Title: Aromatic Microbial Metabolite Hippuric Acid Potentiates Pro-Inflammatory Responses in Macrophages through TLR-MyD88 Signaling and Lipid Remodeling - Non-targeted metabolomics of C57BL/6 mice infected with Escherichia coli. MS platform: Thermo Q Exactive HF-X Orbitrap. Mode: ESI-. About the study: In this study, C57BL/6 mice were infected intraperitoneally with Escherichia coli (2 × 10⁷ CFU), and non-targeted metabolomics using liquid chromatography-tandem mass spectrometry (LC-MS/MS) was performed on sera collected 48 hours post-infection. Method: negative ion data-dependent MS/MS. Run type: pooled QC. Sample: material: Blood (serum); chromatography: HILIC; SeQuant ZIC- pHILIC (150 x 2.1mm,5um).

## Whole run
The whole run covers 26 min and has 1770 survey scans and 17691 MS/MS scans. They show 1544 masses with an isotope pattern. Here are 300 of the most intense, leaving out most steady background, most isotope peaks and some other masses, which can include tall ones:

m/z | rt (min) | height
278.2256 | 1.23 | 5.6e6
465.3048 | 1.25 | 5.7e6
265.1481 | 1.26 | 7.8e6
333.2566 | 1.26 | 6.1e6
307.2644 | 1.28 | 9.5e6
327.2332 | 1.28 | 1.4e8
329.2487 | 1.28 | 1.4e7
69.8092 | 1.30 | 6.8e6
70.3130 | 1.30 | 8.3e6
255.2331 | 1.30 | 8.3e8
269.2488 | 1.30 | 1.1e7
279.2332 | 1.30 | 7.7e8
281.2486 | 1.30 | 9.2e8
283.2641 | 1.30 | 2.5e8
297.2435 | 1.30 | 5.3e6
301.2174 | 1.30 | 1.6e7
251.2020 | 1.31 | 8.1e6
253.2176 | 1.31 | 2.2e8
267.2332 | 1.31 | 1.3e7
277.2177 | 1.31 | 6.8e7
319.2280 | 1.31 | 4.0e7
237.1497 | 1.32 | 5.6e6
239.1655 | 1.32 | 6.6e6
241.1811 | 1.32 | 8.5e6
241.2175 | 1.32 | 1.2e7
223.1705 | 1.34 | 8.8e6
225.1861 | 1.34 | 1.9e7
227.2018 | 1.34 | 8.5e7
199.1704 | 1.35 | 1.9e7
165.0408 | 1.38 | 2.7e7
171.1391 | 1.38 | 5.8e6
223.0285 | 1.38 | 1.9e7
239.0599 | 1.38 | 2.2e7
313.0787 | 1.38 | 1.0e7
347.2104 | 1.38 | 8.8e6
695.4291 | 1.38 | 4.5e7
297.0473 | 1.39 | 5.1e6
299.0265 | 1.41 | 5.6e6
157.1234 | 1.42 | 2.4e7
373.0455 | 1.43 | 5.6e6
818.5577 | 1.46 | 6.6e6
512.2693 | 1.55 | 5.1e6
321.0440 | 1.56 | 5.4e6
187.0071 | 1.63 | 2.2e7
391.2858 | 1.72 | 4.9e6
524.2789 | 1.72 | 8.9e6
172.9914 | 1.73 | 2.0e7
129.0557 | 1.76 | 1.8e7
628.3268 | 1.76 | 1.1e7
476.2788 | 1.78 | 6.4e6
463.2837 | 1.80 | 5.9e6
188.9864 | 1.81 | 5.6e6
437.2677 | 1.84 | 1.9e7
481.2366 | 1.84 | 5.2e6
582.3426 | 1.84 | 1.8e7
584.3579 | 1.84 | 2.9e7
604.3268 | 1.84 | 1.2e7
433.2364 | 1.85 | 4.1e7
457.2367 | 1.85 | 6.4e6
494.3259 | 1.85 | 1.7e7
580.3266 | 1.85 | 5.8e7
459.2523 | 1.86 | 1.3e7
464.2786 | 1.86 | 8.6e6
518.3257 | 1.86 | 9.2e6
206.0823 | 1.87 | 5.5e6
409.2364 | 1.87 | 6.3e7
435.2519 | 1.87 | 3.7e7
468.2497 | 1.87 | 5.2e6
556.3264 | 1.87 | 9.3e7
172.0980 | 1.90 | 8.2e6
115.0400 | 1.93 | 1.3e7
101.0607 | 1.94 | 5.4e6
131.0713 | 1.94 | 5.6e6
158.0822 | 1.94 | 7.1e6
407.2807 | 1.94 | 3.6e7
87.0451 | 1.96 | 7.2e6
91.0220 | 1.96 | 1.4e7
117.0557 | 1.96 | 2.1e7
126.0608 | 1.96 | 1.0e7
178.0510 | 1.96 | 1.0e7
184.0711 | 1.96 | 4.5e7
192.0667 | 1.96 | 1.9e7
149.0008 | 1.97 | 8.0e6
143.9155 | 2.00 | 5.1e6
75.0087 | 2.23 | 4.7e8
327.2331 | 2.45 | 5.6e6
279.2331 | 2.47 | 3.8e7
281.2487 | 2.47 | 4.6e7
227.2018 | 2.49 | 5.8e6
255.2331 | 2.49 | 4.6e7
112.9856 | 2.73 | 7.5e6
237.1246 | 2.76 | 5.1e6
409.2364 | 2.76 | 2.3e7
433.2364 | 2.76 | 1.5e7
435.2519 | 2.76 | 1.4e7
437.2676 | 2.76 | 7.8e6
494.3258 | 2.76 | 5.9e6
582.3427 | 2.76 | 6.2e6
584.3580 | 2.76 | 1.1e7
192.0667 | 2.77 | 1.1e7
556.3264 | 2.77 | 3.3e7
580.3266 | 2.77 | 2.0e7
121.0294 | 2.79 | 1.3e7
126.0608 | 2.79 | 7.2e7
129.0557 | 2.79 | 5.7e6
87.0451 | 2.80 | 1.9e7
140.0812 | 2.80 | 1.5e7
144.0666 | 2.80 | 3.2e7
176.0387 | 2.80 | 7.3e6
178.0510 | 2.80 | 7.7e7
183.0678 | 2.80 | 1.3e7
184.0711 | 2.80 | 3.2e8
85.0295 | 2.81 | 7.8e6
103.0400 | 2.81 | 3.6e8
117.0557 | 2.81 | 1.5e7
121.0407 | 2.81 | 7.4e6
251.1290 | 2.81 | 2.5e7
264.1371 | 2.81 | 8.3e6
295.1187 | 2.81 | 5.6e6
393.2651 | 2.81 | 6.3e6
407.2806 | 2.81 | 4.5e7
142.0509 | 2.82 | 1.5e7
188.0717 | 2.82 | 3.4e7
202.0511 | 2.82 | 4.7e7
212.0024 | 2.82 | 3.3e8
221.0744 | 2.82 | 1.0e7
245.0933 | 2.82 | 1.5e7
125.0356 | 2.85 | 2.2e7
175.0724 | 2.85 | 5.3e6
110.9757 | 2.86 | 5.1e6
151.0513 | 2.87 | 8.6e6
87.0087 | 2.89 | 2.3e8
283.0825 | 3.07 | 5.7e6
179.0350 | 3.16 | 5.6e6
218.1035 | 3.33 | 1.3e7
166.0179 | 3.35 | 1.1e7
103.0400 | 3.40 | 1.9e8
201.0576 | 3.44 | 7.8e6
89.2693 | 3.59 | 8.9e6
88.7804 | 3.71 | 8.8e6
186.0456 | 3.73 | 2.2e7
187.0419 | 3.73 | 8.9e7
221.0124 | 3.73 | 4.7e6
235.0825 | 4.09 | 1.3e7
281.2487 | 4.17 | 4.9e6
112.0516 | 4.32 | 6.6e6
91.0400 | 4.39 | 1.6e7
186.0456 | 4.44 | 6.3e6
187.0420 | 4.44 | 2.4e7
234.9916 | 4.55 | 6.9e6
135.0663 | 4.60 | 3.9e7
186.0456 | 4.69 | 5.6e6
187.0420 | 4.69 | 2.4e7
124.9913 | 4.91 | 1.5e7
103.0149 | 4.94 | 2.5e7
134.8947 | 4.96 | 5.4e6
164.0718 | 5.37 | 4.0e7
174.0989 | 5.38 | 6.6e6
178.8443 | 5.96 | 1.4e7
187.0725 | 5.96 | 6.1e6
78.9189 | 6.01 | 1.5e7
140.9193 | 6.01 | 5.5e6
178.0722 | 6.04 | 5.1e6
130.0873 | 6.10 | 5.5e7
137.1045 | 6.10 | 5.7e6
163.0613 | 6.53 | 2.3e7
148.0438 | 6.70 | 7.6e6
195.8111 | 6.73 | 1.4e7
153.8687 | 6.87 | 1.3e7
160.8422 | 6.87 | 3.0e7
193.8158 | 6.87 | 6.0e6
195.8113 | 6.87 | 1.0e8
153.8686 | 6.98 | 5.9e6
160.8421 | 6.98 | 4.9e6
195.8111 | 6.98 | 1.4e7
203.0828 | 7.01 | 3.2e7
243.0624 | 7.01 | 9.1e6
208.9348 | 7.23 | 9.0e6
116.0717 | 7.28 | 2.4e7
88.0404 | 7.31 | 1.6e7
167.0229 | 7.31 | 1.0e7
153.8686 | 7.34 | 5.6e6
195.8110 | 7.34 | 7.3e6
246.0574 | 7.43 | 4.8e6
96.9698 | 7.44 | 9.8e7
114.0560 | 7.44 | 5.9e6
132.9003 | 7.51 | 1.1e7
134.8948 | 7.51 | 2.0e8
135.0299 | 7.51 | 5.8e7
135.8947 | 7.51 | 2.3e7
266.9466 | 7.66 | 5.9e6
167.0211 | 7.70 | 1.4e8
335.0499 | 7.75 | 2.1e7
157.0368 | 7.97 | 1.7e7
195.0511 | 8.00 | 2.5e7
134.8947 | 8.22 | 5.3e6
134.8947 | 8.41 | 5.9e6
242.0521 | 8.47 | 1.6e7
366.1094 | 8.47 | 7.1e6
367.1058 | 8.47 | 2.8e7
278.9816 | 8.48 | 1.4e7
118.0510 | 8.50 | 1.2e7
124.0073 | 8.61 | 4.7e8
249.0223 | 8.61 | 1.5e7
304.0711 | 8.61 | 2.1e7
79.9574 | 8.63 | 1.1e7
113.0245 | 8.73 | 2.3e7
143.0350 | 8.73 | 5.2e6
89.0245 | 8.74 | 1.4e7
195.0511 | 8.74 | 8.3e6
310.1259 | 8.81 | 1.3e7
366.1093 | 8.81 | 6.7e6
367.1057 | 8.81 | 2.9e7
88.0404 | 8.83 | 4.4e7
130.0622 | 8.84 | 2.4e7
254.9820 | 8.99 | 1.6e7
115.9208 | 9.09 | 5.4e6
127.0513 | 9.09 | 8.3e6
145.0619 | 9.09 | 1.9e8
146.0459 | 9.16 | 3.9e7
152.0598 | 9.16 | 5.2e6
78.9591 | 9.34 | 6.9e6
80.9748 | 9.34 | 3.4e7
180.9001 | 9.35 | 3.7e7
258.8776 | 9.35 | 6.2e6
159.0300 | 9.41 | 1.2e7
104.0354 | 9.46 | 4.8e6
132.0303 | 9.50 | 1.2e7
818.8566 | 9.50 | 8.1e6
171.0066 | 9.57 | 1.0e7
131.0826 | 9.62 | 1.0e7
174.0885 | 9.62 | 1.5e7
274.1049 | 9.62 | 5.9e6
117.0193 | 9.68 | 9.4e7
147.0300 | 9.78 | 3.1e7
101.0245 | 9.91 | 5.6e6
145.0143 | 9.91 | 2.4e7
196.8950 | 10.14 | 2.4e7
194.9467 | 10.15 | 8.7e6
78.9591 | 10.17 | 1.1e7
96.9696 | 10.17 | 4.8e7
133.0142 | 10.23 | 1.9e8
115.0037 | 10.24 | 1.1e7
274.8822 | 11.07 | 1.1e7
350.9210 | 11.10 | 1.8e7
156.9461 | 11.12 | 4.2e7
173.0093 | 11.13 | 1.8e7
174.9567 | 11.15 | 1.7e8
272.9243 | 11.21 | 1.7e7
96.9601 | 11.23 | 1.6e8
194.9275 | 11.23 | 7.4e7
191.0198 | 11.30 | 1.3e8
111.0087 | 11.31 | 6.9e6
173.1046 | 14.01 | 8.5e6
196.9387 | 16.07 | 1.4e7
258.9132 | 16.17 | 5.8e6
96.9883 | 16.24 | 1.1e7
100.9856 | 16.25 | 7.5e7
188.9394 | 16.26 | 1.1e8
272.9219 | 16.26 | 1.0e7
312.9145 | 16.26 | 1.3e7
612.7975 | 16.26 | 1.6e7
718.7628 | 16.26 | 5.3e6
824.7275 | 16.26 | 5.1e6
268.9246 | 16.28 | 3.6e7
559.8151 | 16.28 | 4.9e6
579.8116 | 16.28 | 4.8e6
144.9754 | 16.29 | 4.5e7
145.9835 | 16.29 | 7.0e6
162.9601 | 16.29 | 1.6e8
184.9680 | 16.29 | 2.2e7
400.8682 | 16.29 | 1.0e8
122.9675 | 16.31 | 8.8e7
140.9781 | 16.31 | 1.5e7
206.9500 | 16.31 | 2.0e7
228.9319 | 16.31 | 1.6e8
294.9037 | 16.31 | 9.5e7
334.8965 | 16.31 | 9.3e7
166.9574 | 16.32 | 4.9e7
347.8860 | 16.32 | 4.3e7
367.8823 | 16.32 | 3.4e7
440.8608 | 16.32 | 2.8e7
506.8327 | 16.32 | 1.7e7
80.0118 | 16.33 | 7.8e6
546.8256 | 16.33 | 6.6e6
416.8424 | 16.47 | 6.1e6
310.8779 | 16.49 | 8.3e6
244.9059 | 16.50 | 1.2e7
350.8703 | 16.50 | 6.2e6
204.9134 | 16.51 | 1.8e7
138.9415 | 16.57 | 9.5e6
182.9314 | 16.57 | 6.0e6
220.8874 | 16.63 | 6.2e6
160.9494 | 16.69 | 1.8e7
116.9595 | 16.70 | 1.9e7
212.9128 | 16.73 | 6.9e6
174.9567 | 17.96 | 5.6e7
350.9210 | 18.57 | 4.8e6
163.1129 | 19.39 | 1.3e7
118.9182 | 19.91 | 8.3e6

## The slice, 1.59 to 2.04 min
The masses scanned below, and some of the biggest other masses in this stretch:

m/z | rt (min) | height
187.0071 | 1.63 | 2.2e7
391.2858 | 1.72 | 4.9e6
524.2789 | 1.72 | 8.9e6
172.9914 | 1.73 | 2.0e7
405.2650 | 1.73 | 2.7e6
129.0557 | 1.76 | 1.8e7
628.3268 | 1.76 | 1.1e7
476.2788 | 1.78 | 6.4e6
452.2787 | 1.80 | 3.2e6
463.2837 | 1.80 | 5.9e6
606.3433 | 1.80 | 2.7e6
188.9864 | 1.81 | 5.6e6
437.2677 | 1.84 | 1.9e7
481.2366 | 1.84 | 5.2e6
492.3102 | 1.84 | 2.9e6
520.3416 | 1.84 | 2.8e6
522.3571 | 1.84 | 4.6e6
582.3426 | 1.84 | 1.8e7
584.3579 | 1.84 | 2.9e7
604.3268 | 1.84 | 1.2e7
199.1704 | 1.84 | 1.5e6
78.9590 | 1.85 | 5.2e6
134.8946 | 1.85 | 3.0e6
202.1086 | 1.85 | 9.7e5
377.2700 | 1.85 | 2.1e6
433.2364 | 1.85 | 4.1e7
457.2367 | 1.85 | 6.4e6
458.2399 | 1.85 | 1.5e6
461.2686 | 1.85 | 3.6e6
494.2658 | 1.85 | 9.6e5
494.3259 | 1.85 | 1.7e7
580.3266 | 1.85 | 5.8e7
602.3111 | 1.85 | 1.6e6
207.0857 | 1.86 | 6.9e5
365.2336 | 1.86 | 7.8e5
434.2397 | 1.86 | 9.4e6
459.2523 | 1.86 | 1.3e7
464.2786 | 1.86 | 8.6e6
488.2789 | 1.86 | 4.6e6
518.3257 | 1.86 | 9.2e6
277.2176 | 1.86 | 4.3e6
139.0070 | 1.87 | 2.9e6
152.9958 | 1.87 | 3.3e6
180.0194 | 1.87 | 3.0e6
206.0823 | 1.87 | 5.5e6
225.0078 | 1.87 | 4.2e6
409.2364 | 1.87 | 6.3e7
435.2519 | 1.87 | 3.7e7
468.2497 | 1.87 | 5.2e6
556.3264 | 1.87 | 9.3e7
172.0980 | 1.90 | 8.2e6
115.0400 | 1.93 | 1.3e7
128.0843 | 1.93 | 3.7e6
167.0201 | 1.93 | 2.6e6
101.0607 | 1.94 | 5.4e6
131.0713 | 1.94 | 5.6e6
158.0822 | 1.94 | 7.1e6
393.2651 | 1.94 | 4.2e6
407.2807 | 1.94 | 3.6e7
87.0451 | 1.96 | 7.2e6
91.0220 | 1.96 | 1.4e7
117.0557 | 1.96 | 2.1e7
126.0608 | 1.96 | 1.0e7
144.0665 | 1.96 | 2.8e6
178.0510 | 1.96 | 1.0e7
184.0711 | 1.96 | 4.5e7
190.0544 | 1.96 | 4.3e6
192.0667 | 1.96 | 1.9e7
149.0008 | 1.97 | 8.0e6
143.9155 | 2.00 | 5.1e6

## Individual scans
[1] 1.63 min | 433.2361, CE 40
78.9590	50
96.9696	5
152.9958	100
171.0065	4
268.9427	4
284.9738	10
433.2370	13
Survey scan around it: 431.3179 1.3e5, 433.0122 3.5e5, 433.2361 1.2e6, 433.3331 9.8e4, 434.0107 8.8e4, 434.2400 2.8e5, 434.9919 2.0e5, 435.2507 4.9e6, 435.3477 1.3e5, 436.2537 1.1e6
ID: Ion formula C21H38O7P-; adduct and structure open. Class: Glycerophospholipids.
Peaks:
- 433.2370 C21H38O7P- precursor
- 152.9958 C3H6O5P-
- 96.9696 H2O4P-
- 78.9590 O3P-

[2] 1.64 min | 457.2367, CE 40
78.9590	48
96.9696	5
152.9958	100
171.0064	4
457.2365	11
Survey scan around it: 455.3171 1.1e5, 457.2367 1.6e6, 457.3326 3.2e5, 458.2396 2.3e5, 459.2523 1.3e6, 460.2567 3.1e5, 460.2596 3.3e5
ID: Ion formula C23H38O7P-; adduct and structure open. Class: Glycerophospholipids.
Peaks:
- 457.2365 C23H38O7P- precursor
- 152.9958 C3H6O5P-
- 96.9696 H2O4P-
- 78.9590 O3P-

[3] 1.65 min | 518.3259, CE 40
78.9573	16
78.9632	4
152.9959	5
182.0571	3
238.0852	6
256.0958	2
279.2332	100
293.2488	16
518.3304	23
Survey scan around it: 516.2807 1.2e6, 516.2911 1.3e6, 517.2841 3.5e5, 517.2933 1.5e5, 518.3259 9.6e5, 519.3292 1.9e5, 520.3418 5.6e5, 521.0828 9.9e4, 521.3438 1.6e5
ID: A weak lead: LPC 18:2, C26H50NO7P, [M-H]-.
Peaks:
- 518.3304 C26H49NO7P- precursor
- 293.2488 C19H33O2-
- 279.2332 C18H31O2-
- 238.0852 C8H17NO5P-
- 152.9959 C3H6O5P-

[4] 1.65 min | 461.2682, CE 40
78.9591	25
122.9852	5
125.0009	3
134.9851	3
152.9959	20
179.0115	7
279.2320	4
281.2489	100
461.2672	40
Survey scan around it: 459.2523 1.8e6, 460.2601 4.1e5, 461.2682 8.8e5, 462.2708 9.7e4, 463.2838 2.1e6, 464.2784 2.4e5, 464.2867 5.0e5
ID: A weak lead: LPA 20:2, C23H43O7P, [M-H]-.
Peaks:
- 461.2672 C23H42O7P- precursor
- 281.2489 C18H33O2- loss of C5H9O5P
- 179.0115 C5H8O5P-
- 152.9959 C3H6O5P-
- 122.9852 C2H4O4P-
- 78.9591 O3P-

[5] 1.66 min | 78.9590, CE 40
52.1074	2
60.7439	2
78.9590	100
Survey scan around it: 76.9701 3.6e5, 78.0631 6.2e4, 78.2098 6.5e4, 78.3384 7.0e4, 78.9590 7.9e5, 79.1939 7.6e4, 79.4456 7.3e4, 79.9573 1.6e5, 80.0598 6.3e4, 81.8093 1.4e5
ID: Ion formula O3P-; adduct and structure open. Possibly formed in the source.

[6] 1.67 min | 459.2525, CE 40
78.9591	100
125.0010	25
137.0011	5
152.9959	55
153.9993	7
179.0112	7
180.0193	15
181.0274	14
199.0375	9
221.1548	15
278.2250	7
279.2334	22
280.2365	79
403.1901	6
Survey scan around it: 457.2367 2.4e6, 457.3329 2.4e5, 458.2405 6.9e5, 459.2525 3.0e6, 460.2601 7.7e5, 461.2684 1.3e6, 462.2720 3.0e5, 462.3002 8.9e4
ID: Likely the lipid LPA 20:3 (C23H41O7P, [M-H]-).
Peaks:
- 403.1901 C19H32O7P- loss of C4H8
- 279.2334 C18H31O2- loss of C5H9O5P
- 221.1548 C14H21O2-
- 199.0375 C5H12O6P-
- 181.0274 C5H10O5P-
- 179.0112 C5H8O5P-
- 152.9959 C3H6O5P-
- 137.0011 C3H6O4P-
- 125.0010 C2H6O4P-
- 78.9591 O3P-

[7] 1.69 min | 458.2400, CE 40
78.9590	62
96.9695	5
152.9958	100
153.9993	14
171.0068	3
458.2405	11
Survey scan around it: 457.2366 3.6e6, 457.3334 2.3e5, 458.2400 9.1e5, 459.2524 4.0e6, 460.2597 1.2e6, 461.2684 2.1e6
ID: A weak lead: LPA 20:4, C23H39O7P, [M-H]-. What was isolated is the M+1 isotope of that ion.

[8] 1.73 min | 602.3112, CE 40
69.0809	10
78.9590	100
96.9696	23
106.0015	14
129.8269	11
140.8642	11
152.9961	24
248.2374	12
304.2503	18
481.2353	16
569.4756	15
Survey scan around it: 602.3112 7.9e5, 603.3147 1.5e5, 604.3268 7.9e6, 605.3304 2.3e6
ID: Ranked ion formulas (unconfirmed): C29H49NO10P-, score 0.62. If C29H49NO10P-: assigned ions: 481.2353 C25H38O7P-, 304.2503 C16H34NO4-, 152.9961 C3H6O5P-, 96.9696 H2O4P-, 78.9590 O3P-.

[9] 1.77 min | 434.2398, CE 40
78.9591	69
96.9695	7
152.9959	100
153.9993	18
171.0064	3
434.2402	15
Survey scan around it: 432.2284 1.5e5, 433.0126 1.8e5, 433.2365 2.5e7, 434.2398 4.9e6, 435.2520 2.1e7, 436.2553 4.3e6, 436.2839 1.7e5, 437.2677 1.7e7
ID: [M-H]- of LPA 18:2, C21H39O7P. What was isolated is the M+1 isotope of that ion.

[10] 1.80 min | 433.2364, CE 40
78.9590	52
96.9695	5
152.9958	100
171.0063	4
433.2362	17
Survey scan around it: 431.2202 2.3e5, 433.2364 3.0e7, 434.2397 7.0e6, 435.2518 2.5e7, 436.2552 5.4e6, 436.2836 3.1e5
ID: C21H38O7P-; most likely C21H39O7P as [M-H]-. No structure assigned. Class: Glycerophospholipids.
Peaks:
- 433.2362 C21H38O7P- precursor
- 152.9958 C3H6O5P-
- 96.9695 H2O4P-
- 78.9590 O3P-

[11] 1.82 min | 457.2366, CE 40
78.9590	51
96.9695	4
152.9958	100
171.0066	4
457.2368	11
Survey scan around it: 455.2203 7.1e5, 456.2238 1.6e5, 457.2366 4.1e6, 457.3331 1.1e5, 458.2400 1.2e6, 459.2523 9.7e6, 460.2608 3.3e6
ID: Ion formula C23H38O7P-; adduct and structure open. Class: Glycerophospholipids.
Peaks:
- 457.2368 C23H38O7P- precursor
- 152.9958 C3H6O5P-
- 96.9695 H2O4P-
- 78.9590 O3P-

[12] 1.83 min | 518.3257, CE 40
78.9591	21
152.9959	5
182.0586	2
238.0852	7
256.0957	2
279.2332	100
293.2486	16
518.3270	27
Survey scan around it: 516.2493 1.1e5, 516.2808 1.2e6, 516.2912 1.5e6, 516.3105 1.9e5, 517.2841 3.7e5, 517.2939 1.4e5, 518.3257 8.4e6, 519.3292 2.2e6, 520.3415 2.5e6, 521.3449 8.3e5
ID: A weak lead: LPC 18:2, C26H50NO7P, [M-H]-.
Peaks:
- 518.3270 C26H49NO7P- precursor
- 293.2486 C19H33O2-
- 279.2332 C18H31O2-
- 238.0852 C8H17NO5P-
- 152.9959 C3H6O5P-
- 78.9591 O3P-

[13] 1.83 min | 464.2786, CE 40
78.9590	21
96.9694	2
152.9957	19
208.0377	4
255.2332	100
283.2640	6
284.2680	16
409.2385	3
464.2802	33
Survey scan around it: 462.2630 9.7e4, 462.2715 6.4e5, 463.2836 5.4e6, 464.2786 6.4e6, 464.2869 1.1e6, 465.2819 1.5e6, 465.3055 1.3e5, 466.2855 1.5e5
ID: C22H43NO7P-; most likely C22H44NO7P as [M-H]-. No structure assigned. Class: Glycerophospholipids.
Peaks:
- 464.2802 C22H43NO7P- precursor
- 283.2640 C18H35O2- loss of C4H8NO5P
- 255.2332 C16H31O2-
- 208.0377 C6H11NO5P-
- 152.9957 C3H6O5P-
- 78.9590 O3P-

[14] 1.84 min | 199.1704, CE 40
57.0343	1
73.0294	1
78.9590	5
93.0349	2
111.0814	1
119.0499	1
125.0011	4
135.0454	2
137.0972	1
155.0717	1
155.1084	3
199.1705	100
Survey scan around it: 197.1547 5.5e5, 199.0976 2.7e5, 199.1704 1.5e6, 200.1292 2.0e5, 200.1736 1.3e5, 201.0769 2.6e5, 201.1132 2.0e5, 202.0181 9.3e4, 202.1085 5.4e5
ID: C12H23O2-; most likely C12H24O2 as [M-H]-. No structure assigned.

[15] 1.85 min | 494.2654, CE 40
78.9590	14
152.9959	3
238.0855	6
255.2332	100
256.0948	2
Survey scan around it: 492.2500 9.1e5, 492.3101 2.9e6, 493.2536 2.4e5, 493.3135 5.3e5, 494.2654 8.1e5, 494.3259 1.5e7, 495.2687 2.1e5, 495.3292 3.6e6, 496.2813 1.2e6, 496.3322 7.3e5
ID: Ranked ion formulas (unconfirmed): C19H46NO9P2-, score 0.20. The spectrum may be mixed.

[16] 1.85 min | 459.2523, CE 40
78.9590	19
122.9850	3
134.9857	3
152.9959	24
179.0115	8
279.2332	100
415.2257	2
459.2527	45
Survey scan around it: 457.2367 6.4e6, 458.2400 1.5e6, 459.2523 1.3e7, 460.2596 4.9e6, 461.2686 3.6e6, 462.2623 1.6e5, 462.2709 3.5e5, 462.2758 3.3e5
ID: Best ion formula, uncertain: C23H40O7P-.
Peaks:
- 459.2527 C23H40O7P- precursor
- 279.2332 C18H31O2- loss of C5H9O5P
- 179.0115 C5H8O5P-
- 152.9959 C3H6O5P-
- 78.9590 O3P-

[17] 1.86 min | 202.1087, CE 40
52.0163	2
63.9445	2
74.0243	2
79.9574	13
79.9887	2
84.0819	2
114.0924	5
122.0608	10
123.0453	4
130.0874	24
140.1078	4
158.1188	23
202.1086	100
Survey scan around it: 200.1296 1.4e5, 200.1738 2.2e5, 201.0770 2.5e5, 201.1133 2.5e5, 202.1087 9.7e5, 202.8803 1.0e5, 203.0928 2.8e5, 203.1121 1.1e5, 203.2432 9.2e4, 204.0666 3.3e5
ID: C9H16NO4-; most likely C9H17NO4 as [M-H]-. No structure assigned. Class: Carboxylic acids and derivatives.
Peaks:
- 202.1086 C9H16NO4- precursor
- 158.1188 C8H16NO2- loss of CO2
- 140.1078 C8H14NO- loss of CH2O3
- 130.0874 C6H12NO2- loss of C3H4O2
- 123.0453 C7H7O2-
- 122.0608 C7H8NO-
- 114.0924 C6H12NO- loss of C3H4O3
- 84.0819 C5H10N- loss of C4H6O4
- 74.0243 C2H4NO2- loss of C7H12O2

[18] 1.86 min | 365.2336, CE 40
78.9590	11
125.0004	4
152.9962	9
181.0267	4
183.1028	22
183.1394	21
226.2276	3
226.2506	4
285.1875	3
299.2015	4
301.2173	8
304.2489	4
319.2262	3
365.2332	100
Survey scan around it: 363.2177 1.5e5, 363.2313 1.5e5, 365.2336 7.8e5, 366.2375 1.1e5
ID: Best ion formula, uncertain: C21H33O5-.
Peaks:
- 365.2332 C21H33O5- precursor
- 301.2173 C20H29O2- loss of CH2O2 + H2O
- 299.2015 C20H27O2-
- 183.1394 C11H19O2- loss of C10H14O3
- 183.1028 C10H15O3- loss of C11H18O2

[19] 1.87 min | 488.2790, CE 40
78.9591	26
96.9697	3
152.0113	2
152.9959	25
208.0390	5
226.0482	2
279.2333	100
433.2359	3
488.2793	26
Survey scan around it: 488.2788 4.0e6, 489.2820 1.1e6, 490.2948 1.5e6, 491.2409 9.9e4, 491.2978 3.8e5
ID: Best formula C24H44NO7P as [M-H]-; not identified further.
Peaks:
- 488.2793 C24H43NO7P- precursor
- 279.2333 C18H31O2-
- 208.0390 C6H11NO5P-
- 152.9959 C3H6O5P-
- 78.9591 O3P-

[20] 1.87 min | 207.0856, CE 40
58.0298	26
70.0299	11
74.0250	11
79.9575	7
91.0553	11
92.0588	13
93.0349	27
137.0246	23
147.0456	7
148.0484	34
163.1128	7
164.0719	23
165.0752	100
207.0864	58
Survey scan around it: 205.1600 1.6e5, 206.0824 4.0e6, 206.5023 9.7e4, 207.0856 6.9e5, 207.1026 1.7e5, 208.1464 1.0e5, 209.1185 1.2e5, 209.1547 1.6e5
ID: Ion formula C11H12NO3-; adduct and structure open. What was isolated is the M+1 isotope of that ion.

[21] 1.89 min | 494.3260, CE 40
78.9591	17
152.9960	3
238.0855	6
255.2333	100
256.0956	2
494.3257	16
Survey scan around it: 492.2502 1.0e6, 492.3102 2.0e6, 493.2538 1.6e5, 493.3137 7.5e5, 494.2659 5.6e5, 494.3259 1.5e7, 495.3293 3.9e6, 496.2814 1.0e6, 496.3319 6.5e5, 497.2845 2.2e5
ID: Ion formula C24H49NO7P-; adduct and structure open. Class: Glycerophospholipids.
Peaks:
- 494.3257 C24H49NO7P- precursor
- 255.2333 C16H31O2-
- 238.0855 C8H17NO5P-
- 78.9591 O3P-

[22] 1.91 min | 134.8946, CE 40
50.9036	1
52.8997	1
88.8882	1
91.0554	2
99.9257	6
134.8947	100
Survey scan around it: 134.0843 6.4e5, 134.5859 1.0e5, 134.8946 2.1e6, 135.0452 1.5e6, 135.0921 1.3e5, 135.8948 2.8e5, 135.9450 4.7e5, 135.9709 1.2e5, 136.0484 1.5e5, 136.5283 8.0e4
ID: Neutral losses: CH2O2 to 88.8882.

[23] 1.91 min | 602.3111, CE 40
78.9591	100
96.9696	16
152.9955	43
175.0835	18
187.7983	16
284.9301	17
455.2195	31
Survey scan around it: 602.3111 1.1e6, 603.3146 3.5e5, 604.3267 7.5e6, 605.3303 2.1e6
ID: Best ion formula, uncertain: C29H49NO10P-.
Peaks:
- 455.2195 C23H36O7P- loss of C6H13NO3
- 152.9955 C3H6O5P-
- 96.9696 H2O4P-
- 78.9591 O3P-

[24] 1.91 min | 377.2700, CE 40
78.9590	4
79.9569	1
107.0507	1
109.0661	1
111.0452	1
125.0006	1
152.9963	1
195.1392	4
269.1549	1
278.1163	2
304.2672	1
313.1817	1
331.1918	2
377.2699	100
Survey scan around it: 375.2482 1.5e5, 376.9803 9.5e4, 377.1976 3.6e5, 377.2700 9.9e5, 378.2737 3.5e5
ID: Unassigned.

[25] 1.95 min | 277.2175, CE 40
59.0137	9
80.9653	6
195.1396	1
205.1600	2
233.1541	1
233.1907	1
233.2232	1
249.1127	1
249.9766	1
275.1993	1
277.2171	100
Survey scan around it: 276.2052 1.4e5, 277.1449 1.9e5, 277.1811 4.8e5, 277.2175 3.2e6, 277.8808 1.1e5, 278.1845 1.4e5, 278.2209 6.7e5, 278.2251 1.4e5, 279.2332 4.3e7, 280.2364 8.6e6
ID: C18H29O2-; most likely C18H30O2 as [M-H]-. No structure assigned. Class: Fatty Acyls.
Peaks:
- 277.2171 C18H29O2- precursor
- 233.1907 C16H25O- loss of C2H4O
- 233.1541 C15H21O2- loss of C3H8
- 205.1600 C14H21O- loss of C4H8O
- 195.1396 C12H19O2- loss of C6H10
- 59.0137 C2H3O2-

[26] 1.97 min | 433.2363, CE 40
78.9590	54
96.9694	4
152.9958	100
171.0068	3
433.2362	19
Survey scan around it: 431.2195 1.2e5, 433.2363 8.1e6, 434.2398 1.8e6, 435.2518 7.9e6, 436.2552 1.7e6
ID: Ion formula C21H38O7P-; adduct and structure open. Class: Glycerophospholipids.
Peaks:
- 433.2362 C21H38O7P- precursor
- 152.9958 C3H6O5P-
- 78.9590 O3P-

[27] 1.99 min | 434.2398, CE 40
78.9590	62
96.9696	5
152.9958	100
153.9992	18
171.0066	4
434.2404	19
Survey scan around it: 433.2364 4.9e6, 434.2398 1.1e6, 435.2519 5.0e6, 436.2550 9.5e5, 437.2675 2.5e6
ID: Likely the lipid LPA 18:2 (C21H39O7P, [M-H]-). What was isolated is the M+1 isotope of that ion.

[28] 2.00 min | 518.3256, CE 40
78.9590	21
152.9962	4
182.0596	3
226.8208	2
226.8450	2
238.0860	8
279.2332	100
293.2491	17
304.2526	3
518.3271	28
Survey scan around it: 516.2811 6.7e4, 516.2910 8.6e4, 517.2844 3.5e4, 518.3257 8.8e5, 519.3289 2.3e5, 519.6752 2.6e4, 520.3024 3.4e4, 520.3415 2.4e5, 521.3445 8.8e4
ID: A weak lead: LPC 18:2, C26H50NO7P, [M-H]-.
Peaks:
- 518.3271 C26H49NO7P- precursor
- 293.2491 C19H33O2-
- 279.2332 C18H31O2-
- 238.0860 C8H17NO5P-
- 152.9962 C3H6O5P-
- 78.9590 O3P-

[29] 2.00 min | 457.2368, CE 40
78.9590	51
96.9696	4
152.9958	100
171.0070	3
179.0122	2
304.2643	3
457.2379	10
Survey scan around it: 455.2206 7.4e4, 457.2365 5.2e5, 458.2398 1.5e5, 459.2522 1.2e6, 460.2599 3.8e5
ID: A weak lead: LPA 20:4, C23H39O7P, [M-H]-.
Peaks:
- 457.2379 C23H38O7P- precursor
- 152.9958 C3H6O5P-
- 78.9590 O3P-

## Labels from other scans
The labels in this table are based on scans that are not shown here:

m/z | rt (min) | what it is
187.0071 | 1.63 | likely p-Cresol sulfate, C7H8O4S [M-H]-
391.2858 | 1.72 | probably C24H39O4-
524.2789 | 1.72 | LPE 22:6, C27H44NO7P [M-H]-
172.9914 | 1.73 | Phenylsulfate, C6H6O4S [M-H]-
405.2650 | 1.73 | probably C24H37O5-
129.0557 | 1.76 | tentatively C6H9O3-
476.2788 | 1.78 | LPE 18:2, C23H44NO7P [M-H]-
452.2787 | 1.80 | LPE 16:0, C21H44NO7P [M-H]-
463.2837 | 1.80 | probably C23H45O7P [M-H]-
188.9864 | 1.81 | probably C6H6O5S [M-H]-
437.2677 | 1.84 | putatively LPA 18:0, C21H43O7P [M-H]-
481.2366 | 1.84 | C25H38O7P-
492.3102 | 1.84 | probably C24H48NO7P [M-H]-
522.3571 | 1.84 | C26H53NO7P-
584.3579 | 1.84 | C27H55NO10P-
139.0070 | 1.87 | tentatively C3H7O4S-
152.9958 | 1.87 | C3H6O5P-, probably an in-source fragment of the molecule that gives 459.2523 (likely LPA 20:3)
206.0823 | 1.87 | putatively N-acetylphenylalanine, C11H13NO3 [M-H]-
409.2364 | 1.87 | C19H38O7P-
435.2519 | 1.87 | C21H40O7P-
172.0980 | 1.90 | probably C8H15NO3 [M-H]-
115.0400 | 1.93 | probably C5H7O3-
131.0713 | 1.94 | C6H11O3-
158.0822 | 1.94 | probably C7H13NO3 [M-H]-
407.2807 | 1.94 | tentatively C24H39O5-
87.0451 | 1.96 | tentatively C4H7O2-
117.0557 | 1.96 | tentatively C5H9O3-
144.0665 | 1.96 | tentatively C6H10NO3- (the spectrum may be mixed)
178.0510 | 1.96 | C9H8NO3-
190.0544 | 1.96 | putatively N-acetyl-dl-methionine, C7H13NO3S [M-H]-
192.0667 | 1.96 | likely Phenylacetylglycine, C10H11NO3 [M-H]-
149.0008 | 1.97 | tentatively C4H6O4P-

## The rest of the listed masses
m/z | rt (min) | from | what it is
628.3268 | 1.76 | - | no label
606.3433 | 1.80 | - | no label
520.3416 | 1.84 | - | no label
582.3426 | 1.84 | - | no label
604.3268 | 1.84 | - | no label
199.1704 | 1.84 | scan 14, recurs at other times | probably C12H24O2 [M-H]- (perhaps background, or a peak's tail)
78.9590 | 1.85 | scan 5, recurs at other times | probably O3P- (perhaps background, or a peak's tail)
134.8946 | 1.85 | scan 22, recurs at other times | no label (perhaps background, or a peak's tail)
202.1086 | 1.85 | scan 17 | probably C9H17NO4 [M-H]-
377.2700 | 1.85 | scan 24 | no label
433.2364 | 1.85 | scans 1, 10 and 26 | probably C21H39O7P [M-H]-
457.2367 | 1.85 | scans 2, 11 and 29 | tentatively LPA 20:4, C23H39O7P [M-H]-
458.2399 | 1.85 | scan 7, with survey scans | probably an isotope peak of 457.2367
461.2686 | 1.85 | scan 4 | tentatively LPA 20:2, C23H43O7P [M-H]-
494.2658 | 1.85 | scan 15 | no label
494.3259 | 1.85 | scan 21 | C24H49NO7P-
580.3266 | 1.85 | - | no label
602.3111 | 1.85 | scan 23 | tentatively C29H49NO10P-
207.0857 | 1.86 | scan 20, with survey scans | probably an isotope peak of 206.0823
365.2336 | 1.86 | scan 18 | tentatively C21H33O5-
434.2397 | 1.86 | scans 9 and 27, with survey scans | probably an isotope peak of 433.2364
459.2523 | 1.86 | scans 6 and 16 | likely LPA 20:3, C23H41O7P [M-H]-
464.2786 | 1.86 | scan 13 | probably C22H44NO7P [M-H]-
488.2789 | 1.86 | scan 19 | probably C24H44NO7P [M-H]-
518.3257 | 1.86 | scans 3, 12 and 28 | tentatively LPC 18:2, C26H50NO7P [M-H]-
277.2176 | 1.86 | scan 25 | probably C18H30O2 [M-H]-
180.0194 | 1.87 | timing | probably an in-source fragment of the molecule that gives 459.2523 (likely LPA 20:3)
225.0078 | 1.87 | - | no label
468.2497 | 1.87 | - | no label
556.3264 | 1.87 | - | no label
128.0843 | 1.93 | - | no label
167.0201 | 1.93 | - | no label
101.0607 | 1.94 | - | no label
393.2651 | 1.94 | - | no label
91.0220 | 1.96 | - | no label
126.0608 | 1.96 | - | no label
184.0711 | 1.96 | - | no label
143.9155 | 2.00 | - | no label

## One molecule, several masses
- At 1.86 min, 3 masses probably come from one molecule, likely LPA 20:3 (C23H41O7P): 459.2523 [M-H]-, 152.9958 fragment and 180.0194 fragment.